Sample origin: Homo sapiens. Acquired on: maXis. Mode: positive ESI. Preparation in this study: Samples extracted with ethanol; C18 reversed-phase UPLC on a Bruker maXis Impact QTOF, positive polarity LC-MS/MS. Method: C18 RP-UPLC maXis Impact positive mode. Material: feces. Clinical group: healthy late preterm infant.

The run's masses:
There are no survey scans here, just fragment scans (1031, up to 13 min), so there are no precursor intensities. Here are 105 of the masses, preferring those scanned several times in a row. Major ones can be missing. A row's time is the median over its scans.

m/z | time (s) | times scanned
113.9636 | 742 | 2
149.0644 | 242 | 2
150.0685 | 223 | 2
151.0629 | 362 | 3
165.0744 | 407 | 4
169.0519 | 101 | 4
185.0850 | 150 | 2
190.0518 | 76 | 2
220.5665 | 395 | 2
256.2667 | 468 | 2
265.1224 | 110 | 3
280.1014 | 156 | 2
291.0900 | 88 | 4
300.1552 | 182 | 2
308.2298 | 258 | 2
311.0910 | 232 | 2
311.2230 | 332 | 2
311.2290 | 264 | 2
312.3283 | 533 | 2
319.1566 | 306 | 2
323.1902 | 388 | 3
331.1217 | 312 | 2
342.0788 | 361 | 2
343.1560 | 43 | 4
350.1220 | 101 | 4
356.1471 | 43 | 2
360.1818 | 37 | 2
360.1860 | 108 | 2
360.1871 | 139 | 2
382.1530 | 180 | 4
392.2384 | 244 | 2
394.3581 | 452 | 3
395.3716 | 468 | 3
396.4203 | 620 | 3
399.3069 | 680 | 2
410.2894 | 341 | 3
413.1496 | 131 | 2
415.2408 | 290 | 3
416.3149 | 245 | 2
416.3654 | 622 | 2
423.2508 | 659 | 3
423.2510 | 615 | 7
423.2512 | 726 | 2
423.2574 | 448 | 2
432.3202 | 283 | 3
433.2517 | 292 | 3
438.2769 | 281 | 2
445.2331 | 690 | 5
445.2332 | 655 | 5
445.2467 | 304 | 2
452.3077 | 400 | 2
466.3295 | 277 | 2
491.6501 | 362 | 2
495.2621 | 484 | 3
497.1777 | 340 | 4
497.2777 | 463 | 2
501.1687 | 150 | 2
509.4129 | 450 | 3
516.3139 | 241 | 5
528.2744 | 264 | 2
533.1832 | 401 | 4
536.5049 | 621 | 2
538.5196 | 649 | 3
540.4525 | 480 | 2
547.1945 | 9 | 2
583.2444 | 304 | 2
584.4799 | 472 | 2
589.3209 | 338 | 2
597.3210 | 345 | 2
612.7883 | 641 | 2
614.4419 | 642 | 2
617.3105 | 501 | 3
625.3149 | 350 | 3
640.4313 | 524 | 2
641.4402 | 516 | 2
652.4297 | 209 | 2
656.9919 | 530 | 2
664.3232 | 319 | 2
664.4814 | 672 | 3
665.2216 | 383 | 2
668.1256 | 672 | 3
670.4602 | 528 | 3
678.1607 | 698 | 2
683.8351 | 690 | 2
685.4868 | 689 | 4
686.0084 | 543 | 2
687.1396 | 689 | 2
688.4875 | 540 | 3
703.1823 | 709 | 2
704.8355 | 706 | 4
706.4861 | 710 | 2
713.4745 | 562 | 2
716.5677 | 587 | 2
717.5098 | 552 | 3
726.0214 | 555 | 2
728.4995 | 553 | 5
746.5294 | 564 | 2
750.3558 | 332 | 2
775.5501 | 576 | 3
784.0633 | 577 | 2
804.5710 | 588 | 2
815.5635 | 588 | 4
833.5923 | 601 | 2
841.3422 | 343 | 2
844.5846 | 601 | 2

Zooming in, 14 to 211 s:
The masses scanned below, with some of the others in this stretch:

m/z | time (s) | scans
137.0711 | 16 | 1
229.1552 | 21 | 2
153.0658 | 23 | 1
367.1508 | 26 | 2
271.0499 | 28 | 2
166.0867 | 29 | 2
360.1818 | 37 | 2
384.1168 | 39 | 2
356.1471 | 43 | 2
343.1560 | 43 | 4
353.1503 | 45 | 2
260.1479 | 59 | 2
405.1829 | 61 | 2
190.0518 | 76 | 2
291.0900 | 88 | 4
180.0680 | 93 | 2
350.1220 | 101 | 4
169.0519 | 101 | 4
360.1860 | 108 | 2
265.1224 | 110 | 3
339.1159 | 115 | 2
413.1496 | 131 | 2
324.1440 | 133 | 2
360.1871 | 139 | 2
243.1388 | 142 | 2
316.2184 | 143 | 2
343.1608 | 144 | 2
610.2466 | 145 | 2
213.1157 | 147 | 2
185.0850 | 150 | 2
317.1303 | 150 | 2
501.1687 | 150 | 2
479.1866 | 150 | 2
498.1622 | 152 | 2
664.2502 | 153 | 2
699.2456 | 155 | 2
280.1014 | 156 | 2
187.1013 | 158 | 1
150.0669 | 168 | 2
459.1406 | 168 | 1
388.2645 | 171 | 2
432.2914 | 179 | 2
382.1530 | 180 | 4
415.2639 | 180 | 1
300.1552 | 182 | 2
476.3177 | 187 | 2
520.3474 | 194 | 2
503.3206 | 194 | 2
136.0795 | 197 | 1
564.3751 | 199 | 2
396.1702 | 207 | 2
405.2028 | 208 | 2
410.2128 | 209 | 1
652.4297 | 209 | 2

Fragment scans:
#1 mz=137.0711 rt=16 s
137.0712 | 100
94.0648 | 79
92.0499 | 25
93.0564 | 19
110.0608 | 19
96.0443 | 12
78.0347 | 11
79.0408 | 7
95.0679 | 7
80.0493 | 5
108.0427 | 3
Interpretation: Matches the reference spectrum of 1-Methylnicotinamide. Formula C7H9N2O, ion [M]+, structure c1cc[n+](C)cc1C(N)=O. Compound class: Organoheterocyclic compounds / Pyridines and derivatives.
Peak formulas, by exact mass: 137.0712 = precursor | 110.0608 = C6H8NO+ | 96.0443 = C5H6NO+ | 94.0648 = C6H8N+ | 92.0499 = C6H6N+ | 80.0493 = C5H6N+ | 78.0347 = C5H4N+

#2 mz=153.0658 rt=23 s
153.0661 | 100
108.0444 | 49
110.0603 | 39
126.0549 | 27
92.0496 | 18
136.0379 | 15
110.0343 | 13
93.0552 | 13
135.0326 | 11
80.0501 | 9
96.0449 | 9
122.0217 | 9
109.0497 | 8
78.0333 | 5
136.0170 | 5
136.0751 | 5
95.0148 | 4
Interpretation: C7H8N2O2, seen as [M+H]+; assigned to N1-Methyl-2-pyridone-5-carboxamide, Cn1cc(C(N)=O)ccc1=O. Class: Pyridines and derivatives.
Peak formulas, by exact mass: 153.0661 = precursor | 126.0549 = C6H8NO2+ | 110.0603 = C6H8NO+ | 108.0444 = C6H6NO+ | 96.0449 = C5H6NO+ | 92.0496 = C6H6N+ | 80.0501 = C5H6N+ | 78.0333 = C5H4N+
Possible structures for C7H8N2O2 [M+H]+ (probability): N1-Methyl-2-pyridone-5-carboxamide, Cn1cc(C(N)=O)ccc1=O 0.95 | something else 0.05

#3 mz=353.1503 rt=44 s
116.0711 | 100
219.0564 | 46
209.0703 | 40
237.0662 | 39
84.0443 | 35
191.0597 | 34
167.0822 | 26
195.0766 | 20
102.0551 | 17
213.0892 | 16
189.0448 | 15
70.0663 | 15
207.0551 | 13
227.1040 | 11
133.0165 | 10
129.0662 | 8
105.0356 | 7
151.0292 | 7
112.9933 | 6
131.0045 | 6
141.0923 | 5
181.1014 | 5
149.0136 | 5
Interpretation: Best formula C20H20N2O4 as [M+H]+; not identified further.
Peak formulas, by exact mass: 237.0662 = C14H9N2O2+ | 227.1040 = C10H15N2O4+ | 213.0892 = C9H13N2O4+ | 209.0703 = C13H9N2O+ | 207.0551 = C13H7N2O+ | 195.0766 = C9H11N2O3+ | 191.0597 = C13H7N2+ | 181.1014 = C14H13+ | 167.0822 = C8H11N2O2+ | 141.0923 = C8H13O2+ | 129.0662 = C5H9N2O2+ | 116.0711 = C5H10NO2+ | 102.0551 = C4H8NO2+ | 84.0443 = C4H6NO+ | 70.0663 = C4H8N+

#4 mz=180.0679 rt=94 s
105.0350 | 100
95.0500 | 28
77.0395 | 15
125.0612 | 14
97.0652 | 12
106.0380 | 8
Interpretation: Composition C9H10NO3+; not identified further. Class: Benzene and substituted derivatives.
Peak formulas, by exact mass: 125.0612 = C7H9O2+ | 105.0350 = C7H5O+ | 97.0652 = C6H9O+ | 95.0500 = C6H7O+ | 77.0395 = C6H5+

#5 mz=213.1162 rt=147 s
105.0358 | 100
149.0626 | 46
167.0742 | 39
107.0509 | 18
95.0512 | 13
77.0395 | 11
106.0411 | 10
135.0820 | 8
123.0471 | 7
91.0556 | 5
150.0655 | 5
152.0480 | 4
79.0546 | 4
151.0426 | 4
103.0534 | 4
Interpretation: Losses from the precursor: C2H6O to 167.0742. Low-mass fragments fit 77.0395 C6H5+.

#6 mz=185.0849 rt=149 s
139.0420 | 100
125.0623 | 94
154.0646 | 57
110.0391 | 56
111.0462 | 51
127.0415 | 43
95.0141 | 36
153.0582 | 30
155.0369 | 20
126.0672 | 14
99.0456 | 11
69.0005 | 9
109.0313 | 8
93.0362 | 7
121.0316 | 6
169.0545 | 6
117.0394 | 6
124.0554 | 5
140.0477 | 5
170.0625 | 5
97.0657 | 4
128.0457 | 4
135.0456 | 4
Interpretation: Losses from the precursor: CH4O to 153.0582, C2H6O to 139.0420, C2H4O2 to 125.0623.

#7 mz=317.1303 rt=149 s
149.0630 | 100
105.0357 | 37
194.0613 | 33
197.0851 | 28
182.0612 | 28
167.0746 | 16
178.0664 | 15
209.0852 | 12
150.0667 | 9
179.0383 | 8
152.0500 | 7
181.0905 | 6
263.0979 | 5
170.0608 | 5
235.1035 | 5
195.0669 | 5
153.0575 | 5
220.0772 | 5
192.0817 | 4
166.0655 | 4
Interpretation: Ion C17H18FN2O3+; neutral C17H17FN2O3, RDBE 10; structure open.
Peak formulas, by exact mass: 263.0979 = C17H12FN2+ | 105.0357 = C4H6FO2+

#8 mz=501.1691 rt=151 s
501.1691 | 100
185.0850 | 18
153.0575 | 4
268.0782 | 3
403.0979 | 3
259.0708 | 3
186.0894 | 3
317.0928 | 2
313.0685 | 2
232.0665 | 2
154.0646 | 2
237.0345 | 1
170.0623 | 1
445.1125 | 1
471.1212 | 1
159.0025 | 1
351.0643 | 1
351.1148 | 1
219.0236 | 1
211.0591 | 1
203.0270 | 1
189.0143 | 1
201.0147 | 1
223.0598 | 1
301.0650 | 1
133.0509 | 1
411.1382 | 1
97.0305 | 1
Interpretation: Formula candidates: C25H29N2O7S+ 0.09.

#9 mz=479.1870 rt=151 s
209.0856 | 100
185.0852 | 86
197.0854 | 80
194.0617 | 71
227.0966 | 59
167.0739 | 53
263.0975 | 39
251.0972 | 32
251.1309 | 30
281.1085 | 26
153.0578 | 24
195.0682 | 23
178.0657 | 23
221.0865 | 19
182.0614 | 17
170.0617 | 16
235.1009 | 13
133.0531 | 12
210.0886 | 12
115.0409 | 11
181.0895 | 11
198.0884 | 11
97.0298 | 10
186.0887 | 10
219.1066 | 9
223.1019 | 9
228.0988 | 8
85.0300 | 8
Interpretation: Low-mass fragments fit 97.0298 C5H5O2+, 85.0300 C4H5O2+.

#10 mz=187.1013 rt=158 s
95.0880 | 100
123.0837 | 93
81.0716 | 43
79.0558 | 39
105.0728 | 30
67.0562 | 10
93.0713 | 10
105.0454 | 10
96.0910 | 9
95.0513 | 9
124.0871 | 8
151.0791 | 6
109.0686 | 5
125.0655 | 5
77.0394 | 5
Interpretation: Losses from the precursor: CH2O2 + H2O to 123.0837. Low-mass fragments fit 93.0713 C7H9+, 81.0716 C6H9+, 79.0558 C6H7+.

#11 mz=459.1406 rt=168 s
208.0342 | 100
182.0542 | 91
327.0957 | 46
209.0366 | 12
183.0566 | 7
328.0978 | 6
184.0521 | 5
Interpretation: Losses from the precursor: C5H8O4 to 327.0957. Formula candidates: C22H23N2O9+ 0.08.

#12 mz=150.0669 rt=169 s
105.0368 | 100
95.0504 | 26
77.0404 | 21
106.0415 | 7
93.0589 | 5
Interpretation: C7H8N3O+; most likely C7H7N3O as [M+H]+. No structure assigned. Some main peaks are unassigned, so the spectrum may be mixed.

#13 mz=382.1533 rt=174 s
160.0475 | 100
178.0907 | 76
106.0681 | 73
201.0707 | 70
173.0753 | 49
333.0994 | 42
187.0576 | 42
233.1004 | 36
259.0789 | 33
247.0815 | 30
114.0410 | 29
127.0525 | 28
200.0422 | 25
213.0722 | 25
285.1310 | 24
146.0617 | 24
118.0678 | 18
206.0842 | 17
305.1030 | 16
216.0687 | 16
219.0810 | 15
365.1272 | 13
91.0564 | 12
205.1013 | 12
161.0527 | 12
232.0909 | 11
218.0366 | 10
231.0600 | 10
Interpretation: Losses from the precursor: NH3 to 365.1272.

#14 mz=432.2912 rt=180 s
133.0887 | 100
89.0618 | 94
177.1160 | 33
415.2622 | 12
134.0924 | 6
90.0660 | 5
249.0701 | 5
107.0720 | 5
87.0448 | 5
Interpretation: Best ion formula, uncertain: C24H38N3O4+. A better scan would help confirm this.
Peak formulas, by exact mass: 415.2622 = C24H35N2O4+ | 107.0720 = C4H11O3+ | 87.0448 = C4H7O2+

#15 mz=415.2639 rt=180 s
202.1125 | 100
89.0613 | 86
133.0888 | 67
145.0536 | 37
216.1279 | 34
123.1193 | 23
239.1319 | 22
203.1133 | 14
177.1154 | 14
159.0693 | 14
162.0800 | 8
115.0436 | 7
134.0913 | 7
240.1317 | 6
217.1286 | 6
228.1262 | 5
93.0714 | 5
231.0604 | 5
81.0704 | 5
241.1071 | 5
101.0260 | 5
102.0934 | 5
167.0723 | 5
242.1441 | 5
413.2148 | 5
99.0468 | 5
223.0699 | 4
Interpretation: Low-mass fragments fit 93.0714 C7H9+, 89.0613 C4H9O2+, 81.0704 C6H9+.

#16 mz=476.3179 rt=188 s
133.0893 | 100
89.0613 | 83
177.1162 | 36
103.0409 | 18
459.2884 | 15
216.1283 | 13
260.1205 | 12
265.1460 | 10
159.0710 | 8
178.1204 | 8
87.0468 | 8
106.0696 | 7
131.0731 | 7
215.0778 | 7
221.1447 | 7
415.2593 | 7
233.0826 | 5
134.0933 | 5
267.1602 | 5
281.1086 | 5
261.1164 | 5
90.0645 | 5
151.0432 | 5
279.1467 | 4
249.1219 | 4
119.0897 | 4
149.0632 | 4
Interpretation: Losses from the precursor: NH3 to 459.2884. Low-mass fragments fit 89.0613 C4H9O2+. Formula candidates: C23H46N3O5S+ 0.10.

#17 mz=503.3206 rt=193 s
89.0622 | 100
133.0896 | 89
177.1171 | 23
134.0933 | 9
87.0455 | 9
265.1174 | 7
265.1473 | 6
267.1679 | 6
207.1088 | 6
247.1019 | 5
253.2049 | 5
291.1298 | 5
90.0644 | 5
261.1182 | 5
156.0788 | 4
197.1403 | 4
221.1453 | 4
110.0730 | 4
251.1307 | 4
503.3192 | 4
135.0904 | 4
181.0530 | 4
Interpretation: Best ion formula, uncertain: C27H43N4O5+. This spectrum alone may not be enough to confirm it. Some main peaks are unassigned, so the spectrum may be mixed.

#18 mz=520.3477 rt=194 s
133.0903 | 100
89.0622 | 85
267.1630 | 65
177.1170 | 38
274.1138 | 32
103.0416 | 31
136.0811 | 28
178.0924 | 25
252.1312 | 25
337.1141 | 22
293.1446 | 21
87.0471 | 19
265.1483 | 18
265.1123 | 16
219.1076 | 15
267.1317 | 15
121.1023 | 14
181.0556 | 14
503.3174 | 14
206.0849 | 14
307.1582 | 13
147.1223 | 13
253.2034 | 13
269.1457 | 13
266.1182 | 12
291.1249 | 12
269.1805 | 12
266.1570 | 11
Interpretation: Losses from the precursor: NH3 to 503.3174. Low-mass fragments fit 121.1023 C9H13+.

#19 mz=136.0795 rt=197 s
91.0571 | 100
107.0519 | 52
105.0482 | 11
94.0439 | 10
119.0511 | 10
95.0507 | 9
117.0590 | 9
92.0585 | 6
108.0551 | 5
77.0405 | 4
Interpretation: Losses from the precursor: CH3NO to 91.0571. Formula candidates: C5H14NOS+ 0.53. If right, neutral C5H13NOS, [M+H]+. Under C5H14NOS+: peaks explained: 107.0519 C4H11OS+, 91.0571 C4H11S+.

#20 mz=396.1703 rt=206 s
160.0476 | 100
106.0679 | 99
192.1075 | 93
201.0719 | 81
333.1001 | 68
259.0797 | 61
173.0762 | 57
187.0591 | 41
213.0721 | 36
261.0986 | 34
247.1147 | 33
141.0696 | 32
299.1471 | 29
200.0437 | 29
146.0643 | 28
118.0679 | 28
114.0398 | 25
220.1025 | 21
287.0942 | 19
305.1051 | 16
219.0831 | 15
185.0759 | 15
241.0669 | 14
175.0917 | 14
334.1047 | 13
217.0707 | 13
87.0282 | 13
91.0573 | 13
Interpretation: Losses from the precursor: C3H9NO2 to 305.1051.

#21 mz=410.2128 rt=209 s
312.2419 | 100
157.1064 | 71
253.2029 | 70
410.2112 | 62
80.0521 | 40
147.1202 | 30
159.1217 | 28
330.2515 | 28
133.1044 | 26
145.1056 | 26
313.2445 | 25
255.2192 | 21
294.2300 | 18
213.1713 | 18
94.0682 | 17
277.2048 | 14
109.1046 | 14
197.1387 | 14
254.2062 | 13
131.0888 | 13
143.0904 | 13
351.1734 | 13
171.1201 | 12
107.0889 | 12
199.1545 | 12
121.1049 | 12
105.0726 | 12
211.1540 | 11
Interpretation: Formula candidates: C20H32N3O4S+ 0.09.

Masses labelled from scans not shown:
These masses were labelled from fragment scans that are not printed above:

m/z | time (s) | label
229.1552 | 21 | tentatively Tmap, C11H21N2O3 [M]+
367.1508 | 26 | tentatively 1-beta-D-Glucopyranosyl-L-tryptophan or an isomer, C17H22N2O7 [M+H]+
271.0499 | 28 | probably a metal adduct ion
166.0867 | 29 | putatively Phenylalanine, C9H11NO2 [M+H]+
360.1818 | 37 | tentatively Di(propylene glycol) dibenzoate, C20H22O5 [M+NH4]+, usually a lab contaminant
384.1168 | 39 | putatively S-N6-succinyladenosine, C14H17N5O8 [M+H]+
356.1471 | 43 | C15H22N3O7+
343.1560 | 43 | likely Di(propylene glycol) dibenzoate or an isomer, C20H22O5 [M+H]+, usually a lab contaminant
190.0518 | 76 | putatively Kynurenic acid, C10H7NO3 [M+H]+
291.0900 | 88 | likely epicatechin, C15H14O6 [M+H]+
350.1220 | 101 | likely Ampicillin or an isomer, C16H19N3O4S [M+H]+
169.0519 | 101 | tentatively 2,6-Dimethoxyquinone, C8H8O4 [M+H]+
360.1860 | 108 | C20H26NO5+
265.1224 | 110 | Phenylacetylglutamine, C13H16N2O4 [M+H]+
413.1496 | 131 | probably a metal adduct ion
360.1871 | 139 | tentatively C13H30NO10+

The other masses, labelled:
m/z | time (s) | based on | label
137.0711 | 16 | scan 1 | putatively 1-Methylnicotinamide, C7H9N2O [M]+
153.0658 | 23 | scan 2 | N1-Methyl-2-pyridone-5-carboxamide, C7H8N2O2 [M+H]+
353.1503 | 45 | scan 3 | probably C20H20N2O4 [M+H]+
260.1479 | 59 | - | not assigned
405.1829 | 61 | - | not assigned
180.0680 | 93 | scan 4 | C9H10NO3+
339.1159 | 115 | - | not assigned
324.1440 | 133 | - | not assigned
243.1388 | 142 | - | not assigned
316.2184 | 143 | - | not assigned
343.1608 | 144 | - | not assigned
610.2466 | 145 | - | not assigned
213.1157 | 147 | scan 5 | not assigned
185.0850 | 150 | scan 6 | not assigned
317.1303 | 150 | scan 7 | C17H18FN2O3+
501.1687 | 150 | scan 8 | not assigned
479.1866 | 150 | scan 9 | not assigned
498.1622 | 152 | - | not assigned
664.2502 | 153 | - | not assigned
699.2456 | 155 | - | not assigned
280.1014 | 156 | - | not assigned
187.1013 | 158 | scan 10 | not assigned
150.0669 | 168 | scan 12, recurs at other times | probably C7H7N3O [M+H]+ (the spectrum may be mixed) (perhaps background, or a peak's tail)
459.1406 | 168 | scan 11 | not assigned
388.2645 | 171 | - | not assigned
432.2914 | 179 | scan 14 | tentatively C24H38N3O4+
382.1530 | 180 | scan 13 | not assigned
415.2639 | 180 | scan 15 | not assigned
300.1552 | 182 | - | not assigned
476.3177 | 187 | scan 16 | not assigned
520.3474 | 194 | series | likely an ethoxylated polymer, one of a series 44.026 Da apart in neutral mass
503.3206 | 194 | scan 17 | tentatively C27H43N4O5+ (the spectrum may be mixed)
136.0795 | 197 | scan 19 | not assigned
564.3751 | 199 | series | likely an ethoxylated polymer, one of a series 44.026 Da apart in neutral mass
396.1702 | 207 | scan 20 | not assigned
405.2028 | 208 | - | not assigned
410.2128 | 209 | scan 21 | not assigned
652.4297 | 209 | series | likely an ethoxylated polymer, one of a series 44.026 Da apart in neutral mass